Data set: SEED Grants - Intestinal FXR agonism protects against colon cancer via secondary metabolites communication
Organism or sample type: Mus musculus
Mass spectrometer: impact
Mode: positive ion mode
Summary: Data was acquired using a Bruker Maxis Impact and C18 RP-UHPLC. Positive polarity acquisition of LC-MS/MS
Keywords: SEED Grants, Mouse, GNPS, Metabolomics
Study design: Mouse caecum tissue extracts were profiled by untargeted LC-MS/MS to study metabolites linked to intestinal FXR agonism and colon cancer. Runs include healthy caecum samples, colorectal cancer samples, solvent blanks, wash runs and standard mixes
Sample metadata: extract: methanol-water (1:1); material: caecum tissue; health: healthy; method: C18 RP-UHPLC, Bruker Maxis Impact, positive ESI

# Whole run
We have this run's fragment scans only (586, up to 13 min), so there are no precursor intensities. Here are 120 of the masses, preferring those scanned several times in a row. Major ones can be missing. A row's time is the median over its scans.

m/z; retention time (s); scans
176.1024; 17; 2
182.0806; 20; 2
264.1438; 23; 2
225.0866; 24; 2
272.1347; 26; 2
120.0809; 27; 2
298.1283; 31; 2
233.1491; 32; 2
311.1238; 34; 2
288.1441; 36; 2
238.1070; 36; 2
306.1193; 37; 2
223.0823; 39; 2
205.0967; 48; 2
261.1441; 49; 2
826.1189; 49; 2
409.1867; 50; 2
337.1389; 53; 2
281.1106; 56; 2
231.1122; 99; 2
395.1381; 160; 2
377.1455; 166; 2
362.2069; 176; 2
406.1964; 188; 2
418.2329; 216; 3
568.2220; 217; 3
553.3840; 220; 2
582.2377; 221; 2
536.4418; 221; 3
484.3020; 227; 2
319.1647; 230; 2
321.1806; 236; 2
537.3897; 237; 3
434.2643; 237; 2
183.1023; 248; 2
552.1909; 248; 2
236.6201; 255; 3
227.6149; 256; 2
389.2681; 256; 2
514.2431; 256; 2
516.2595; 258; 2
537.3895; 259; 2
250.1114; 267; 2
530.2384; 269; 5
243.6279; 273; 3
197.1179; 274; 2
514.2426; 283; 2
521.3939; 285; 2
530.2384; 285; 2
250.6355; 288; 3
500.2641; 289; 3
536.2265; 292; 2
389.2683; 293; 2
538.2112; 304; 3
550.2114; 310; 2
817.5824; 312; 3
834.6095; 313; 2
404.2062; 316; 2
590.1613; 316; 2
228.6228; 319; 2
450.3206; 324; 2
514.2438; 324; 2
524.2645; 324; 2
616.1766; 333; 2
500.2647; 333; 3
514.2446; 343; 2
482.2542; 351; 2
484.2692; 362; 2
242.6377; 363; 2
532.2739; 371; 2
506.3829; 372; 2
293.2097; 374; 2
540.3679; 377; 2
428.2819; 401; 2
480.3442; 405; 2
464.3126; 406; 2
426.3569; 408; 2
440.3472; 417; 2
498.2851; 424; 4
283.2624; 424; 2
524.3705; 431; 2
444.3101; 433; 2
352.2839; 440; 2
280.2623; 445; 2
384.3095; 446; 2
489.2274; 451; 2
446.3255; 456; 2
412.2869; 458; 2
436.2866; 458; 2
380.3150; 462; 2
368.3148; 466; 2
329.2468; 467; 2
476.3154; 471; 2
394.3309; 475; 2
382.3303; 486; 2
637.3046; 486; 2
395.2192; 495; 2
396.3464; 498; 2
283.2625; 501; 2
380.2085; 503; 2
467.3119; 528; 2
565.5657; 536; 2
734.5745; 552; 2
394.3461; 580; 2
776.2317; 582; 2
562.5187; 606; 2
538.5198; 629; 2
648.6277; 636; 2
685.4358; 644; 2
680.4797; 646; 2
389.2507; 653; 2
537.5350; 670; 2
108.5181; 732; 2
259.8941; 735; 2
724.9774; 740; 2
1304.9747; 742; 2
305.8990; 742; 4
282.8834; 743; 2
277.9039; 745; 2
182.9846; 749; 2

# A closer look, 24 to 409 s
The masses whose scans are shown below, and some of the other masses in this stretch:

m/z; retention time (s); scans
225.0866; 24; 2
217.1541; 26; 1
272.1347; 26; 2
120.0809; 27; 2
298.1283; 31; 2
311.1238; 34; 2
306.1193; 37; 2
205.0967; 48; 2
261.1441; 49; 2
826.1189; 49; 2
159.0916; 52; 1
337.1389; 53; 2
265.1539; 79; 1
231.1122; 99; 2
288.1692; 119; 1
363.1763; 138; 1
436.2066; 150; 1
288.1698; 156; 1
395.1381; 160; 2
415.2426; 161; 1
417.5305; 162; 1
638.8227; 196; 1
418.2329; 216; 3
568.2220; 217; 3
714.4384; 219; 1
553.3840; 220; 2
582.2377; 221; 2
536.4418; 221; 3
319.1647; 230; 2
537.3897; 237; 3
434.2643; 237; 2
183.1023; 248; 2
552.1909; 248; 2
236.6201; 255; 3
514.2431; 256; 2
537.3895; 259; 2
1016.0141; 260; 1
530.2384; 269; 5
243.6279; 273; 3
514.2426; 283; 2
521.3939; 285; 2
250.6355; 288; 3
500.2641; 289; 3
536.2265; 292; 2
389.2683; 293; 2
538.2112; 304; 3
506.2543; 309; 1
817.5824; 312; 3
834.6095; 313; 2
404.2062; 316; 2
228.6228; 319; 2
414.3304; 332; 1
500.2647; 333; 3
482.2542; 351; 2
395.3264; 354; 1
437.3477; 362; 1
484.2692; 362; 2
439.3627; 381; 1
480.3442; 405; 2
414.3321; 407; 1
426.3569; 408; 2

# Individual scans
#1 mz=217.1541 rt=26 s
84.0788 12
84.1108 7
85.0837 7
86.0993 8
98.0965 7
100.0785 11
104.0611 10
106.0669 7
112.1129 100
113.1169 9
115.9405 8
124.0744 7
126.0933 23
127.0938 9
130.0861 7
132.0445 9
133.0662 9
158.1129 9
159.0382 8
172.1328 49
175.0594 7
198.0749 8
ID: Ion formula probably C10H21N2O3+. Class: Carboxylic acids and derivatives.
Assigned peaks:
172.1328 = C9H18NO2+
130.0861 = C6H12NO2+
112.1129 = C7H14N+
104.0611 = C8H8+•
98.0965 = C6H12N+

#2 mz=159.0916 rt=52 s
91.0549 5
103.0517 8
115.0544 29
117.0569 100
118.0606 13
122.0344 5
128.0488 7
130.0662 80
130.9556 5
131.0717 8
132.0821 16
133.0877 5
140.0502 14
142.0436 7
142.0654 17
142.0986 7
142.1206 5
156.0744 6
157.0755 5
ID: C10H11N2+; most likely C10H10N2 as [M+H]+. No structure assigned. A better scan would help confirm this.
Chance of each structure for C10H10N2 [M+H]+:
35% 1,2,3,4-tetrahydropyrrolo[2,3-b]indole, c1ccc2c3c([nH]c2c1)NCC3
13% 3-(aziridin-2-yl)-1H-indole, c1ccc2c(C3CN3)c[nH]c2c1
7% 2-(1H-indol-3-yl)ethanimine, N=CCc1c[nH]c2ccccc12
45% none of these
Assigned peaks:
142.0654 = C10H8N+
128.0488 = C9H6N+
117.0569 = C8H7N+•
115.0544 = C9H7+
91.0549 = C7H7+

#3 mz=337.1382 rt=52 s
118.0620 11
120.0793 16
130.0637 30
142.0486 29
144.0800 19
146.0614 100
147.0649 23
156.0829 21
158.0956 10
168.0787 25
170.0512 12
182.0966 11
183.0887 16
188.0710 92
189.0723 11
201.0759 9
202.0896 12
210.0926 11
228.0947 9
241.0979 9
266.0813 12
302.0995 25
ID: Composition C16H21N2O6+; not identified further. A better scan would help confirm this.

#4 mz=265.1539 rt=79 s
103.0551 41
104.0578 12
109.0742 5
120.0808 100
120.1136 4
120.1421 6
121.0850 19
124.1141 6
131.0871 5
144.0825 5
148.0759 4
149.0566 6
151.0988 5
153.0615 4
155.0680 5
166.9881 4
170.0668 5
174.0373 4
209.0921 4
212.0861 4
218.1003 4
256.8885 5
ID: C14H21N2O3+; most likely C14H20N2O3 as [M+H]+. No structure assigned. A better scan would help confirm this.
Assigned peaks:
209.0921 = C10H13N2O3+
148.0759 = C9H10NO+
120.0808 = C8H10N+
103.0551 = C8H7+

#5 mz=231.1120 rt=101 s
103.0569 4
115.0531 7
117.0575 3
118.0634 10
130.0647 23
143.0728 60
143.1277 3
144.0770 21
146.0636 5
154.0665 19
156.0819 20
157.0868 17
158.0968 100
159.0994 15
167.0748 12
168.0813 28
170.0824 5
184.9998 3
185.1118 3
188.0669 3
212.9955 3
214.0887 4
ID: [M+H]+ of C13H14N2O2, probably Tetrahydroharman-3-carboxylic acid, CC1NC(C(=O)O)Cc2c1[nH]c1ccccc21. A better scan would help confirm this.
Chance of each structure for C13H14N2O2 [M+H]+:
80% Tetrahydroharman-3-carboxylic acid, CC1NC(C(=O)O)Cc2c1[nH]c1ccccc21
20% none of these
Assigned peaks:
168.0813 = C12H10N+
158.0968 = C11H12N+
143.0728 = C10H9N+•
130.0647 = C9H8N+ indolylmethyl (quinolinium)

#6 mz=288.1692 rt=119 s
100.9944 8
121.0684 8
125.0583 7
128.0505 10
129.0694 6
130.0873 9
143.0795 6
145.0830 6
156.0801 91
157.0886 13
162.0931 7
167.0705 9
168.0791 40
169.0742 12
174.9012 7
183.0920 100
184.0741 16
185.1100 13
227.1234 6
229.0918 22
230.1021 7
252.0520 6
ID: C16H22N3O2+; most likely C16H21N3O2 as [M+H]+. No structure assigned. A better scan would help confirm this.
Assigned peaks:
183.0920 = C12H11N2+
157.0886 = C11H11N+•
156.0801 = C11H10N+
129.0694 = C10H9+

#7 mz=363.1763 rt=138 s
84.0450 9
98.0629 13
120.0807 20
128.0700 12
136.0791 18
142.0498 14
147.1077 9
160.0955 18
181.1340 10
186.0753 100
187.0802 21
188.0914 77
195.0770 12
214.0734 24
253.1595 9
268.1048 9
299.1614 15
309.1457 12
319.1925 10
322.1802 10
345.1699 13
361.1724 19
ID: Mass differences fit 3 H2O to 309.1457, CH2O2 + H2O to 299.1614. Fragments with one fitting formula: 142.0498 C6H8NO3+, 120.0807 C8H10N+, 84.0450 C4H6NO+. Often a marker: 120.0807 (phenylalanine immonium); isomers are possible.

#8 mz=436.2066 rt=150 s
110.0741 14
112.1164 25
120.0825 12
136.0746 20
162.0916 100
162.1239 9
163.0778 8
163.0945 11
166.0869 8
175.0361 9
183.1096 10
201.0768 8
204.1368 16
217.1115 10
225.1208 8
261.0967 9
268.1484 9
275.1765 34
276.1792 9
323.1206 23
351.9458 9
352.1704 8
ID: Ion formula probably C21H30N3O7+.

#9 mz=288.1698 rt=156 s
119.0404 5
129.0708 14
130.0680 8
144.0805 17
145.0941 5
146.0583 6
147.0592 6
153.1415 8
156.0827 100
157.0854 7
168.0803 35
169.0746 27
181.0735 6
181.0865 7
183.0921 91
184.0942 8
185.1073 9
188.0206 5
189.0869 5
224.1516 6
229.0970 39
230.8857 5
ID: C16H22N3O2+; most likely C16H21N3O2 as [M+H]+. No structure assigned. A better scan would help confirm this.
Assigned peaks:
229.0970 = C13H13N2O2+
185.1073 = C12H13N2+
183.0921 = C12H11N2+
168.0803 = C12H10N+
144.0805 = C10H10N+
129.0708 = C10H9+

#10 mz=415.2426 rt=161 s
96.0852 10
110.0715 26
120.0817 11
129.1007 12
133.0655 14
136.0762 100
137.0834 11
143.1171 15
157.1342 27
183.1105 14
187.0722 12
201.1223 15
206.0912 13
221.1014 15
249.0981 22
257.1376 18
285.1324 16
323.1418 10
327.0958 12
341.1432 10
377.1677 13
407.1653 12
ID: Fragments with one fitting formula: 136.0762 C8H10NO+, 110.0715 C5H8N3+. Often a marker: 136.0762 (tyrosine immonium), 110.0715 (histidine immonium); isomers are possible.

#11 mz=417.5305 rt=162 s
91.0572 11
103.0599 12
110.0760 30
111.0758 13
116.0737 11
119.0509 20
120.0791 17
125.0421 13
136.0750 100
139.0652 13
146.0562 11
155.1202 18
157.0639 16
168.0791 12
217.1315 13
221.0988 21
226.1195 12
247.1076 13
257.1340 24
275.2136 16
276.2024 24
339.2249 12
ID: Unknown.

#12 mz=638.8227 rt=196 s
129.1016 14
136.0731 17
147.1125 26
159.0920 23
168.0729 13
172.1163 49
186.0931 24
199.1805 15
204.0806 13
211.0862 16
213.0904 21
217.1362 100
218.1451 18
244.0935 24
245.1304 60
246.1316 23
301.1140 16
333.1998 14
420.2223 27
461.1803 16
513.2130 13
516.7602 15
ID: Fragments with one fitting formula: 159.0920 C10H11N2+, 147.1125 C6H15N2O2+. Often a marker: 159.0920 (tryptophan immonium); isomers are possible.

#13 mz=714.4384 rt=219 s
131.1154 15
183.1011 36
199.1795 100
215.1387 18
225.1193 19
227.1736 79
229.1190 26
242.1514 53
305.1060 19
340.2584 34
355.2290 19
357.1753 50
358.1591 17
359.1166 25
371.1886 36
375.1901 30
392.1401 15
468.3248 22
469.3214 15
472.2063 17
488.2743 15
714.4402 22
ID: Ion formula probably C33H60N7O10+.
Chance of each structure for C33H59N7O10 [M+H]+:
7% CCC(C)C(NC(=O)C(CC(C)C)NC(=O)C(CC(N)=O)NC(=O)C(N)CCC(=O)O)C(=O)NC(C(=O)NC(CC(C)C)C(=O)O)C(C)CC
5% CCC(C)C(N)C(=O)NC(C(=O)NC(CCC(N)=O)C(=O)NC(CC(C)C)C(=O)NC(CC(=O)O)C(=O)NC(C(=O)O)C(C)CC)C(C)CC (in silico)
88% none of these
Assigned peaks:
714.4402 = C33H60N7O10+ precursor
488.2743 = C23H40N2O9+•
472.2063 = C21H32N2O10+•
371.1886 = C11H27N6O8+
358.1591 = C27H20N+
357.1753 = C14H29O10+
355.2290 = C12H31N6O6+
340.2584 = C18H34N3O3+
225.1193 = C6H17N4O5+
215.1387 = C10H19N2O3+
183.1011 = C10H15O3+

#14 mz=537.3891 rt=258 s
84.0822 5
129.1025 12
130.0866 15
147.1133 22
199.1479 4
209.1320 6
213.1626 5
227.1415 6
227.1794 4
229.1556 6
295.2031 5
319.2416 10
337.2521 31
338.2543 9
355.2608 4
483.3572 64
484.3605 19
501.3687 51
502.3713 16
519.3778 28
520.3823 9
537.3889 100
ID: Lys-CA, C30H52N2O6, [M+H]+, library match (level 2). SMILES C(CCN)CC(NC(=O)CCC(C)C1CCC2C3C(O)CC4CC(O)CCC4(C)C3CC(O)C12C)C(=O)O.
Assigned peaks:
537.3889 = C30H53N2O6+ precursor
519.3778 = C30H51N2O5+
501.3687 = C30H49N2O4+
483.3572 = C30H47N2O3+
229.1556 = C11H21N2O3+
227.1794 = C17H23+
209.1320 = C16H17+
199.1479 = C15H19+
147.1133 = C6H15N2O2+
130.0866 = C6H12NO2+
129.1025 = C6H13N2O+

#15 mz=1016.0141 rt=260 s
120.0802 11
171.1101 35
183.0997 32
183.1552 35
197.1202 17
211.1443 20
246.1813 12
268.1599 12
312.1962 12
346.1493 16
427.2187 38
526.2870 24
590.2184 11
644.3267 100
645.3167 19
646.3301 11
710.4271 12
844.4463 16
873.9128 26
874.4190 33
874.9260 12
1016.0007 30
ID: Fragments with one fitting formula: 120.0802 C8H10N+.

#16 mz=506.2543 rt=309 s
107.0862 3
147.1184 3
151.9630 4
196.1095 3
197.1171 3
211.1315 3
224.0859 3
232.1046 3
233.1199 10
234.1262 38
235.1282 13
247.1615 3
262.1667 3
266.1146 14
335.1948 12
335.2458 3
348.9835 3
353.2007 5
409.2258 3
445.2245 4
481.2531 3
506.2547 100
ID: No annotation.

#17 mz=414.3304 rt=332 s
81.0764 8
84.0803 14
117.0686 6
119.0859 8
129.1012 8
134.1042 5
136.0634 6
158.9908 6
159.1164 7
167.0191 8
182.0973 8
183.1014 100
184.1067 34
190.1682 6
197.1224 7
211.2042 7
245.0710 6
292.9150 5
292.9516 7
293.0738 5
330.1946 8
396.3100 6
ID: C22H44N3O4+; most likely C22H43N3O4 as [M+H]+. No structure assigned. A better scan would help confirm this.
Chance of each structure for C22H43N3O4 [M+H]+:
6% CCCCCCCCCCCCCC(=O)NCCCCC(NC(=O)CN)C(=O)O (in silico)
5% CCCCCCCCCCCCCC(=O)NCC(=O)NC(CCCCN)C(=O)O (in silico)
89% none of these
Assigned peaks:
183.1014 = C10H15O3+
182.0973 = C13H12N+
159.1164 = C12H15+
129.1012 = C6H13N2O+
119.0859 = C9H11+
84.0803 = C5H10N+

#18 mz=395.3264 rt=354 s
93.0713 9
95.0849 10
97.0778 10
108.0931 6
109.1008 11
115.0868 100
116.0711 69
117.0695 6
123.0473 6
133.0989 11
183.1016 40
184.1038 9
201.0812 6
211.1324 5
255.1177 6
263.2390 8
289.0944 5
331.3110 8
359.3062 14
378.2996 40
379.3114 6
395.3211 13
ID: C23H43N2O3+; most likely C23H42N2O3 as [M+H]+. No structure assigned.
Assigned peaks:
378.2996 = C23H40NO3+
359.3062 = C23H39N2O+
331.3110 = C22H39N2+
211.1324 = C12H19O3+
183.1016 = C10H15O3+
117.0695 = C9H9+
116.0711 = C5H10NO2+
115.0868 = C5H11N2O+
109.1008 = C8H13+
95.0849 = C7H11+

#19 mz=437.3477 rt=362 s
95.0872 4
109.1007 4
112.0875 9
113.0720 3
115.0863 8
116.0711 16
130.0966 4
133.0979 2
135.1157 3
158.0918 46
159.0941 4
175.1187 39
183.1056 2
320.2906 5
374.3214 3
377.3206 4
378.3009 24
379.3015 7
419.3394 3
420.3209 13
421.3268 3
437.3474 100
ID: C24H45N4O3+; most likely C24H44N4O3 as [M+H]+. No structure assigned.
Assigned peaks:
437.3474 = C24H45N4O3+ precursor
420.3209 = C24H42N3O3+
419.3394 = C24H43N4O2+
378.3009 = C23H40NO3+
320.2906 = C16H38N3O3+
175.1187 = C6H15N4O2+
158.0918 = C6H12N3O2+
133.0979 = C5H13N2O2+
130.0966 = C5H12N3O+
116.0711 = C5H10NO2+
115.0863 = C5H11N2O+
112.0875 = C5H10N3+
109.1007 = C8H13+

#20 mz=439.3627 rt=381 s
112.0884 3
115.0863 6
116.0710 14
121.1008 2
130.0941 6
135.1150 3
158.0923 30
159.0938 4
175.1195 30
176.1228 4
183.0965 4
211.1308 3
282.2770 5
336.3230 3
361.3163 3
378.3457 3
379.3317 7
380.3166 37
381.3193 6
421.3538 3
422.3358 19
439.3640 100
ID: Tentative: FA 18:1 amide of arginine (C24H46N4O3, [M+H]+).
Assigned peaks:
439.3640 = C24H47N4O3+ precursor
421.3538 = C24H45N4O2+
380.3166 = C23H42NO3+
379.3317 = C23H43N2O2+
175.1195 = C6H15N4O2+
158.0923 = C6H12N3O2+
121.1008 = C9H13+
116.0710 = C5H10NO2+
115.0863 = C5H11N2O+

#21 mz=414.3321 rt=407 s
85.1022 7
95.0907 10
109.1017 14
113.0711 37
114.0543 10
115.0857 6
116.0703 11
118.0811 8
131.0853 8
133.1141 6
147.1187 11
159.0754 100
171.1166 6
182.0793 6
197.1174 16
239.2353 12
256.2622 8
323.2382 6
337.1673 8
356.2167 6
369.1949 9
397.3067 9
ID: C22H44N3O4+; most likely C22H43N3O4 as [M+H]+. No structure assigned.
Assigned peaks:
397.3067 = C22H41N2O4+
197.1174 = C11H17O3+
171.1166 = C13H15+
159.0754 = C6H11N2O3+
131.0853 = C10H11+
116.0703 = C5H10NO2+
115.0857 = C5H11N2O+
114.0543 = C5H8NO2+
113.0711 = C5H9N2O+
109.1017 = C8H13+

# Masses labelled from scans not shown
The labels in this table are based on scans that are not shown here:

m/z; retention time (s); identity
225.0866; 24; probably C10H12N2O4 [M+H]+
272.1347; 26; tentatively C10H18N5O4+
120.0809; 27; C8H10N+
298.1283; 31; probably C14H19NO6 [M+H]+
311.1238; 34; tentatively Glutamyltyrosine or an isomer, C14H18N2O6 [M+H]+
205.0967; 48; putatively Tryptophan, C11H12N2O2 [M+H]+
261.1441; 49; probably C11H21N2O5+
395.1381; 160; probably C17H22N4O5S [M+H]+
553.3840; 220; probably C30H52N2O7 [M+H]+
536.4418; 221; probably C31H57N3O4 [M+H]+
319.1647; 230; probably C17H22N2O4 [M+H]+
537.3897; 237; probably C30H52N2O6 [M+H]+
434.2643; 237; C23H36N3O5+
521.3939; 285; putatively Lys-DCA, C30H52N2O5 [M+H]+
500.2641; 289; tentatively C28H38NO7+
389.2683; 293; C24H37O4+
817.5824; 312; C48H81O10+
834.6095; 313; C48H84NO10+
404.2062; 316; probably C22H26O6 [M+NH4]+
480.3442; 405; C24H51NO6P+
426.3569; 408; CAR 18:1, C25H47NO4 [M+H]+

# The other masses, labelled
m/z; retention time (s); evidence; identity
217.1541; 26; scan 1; tentatively C10H21N2O3+
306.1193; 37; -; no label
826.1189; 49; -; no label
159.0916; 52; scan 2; probably C10H10N2 [M+H]+
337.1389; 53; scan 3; probably C16H21N2O6+
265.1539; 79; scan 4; probably C14H20N2O3 [M+H]+
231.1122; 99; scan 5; likely Tetrahydroharman-3-carboxylic acid, C13H14N2O2 [M+H]+
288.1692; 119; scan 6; probably C16H21N3O2 [M+H]+
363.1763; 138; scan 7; no label
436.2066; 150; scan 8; tentatively C21H30N3O7+
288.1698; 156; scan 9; probably C16H21N3O2 [M+H]+
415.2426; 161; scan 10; no label
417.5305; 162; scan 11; no label
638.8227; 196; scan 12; no label
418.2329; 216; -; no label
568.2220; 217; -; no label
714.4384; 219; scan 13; tentatively C33H60N7O10+
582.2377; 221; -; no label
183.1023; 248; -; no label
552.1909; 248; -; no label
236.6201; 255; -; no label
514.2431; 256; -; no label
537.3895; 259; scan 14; putatively Lys-CA, C30H52N2O6 [M+H]+
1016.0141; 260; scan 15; no label
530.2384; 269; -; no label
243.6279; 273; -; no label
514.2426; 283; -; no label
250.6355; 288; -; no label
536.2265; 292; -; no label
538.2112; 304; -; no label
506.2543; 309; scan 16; no label
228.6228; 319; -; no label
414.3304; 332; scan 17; probably C22H43N3O4 [M+H]+
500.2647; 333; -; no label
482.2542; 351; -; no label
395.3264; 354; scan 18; probably C23H42N2O3 [M+H]+
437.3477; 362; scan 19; probably C24H44N4O3 [M+H]+
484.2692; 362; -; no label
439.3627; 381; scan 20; tentatively FA 18:1 amide of arginine or an isomer, C24H46N4O3 [M+H]+
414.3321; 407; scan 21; probably C22H43N3O4 [M+H]+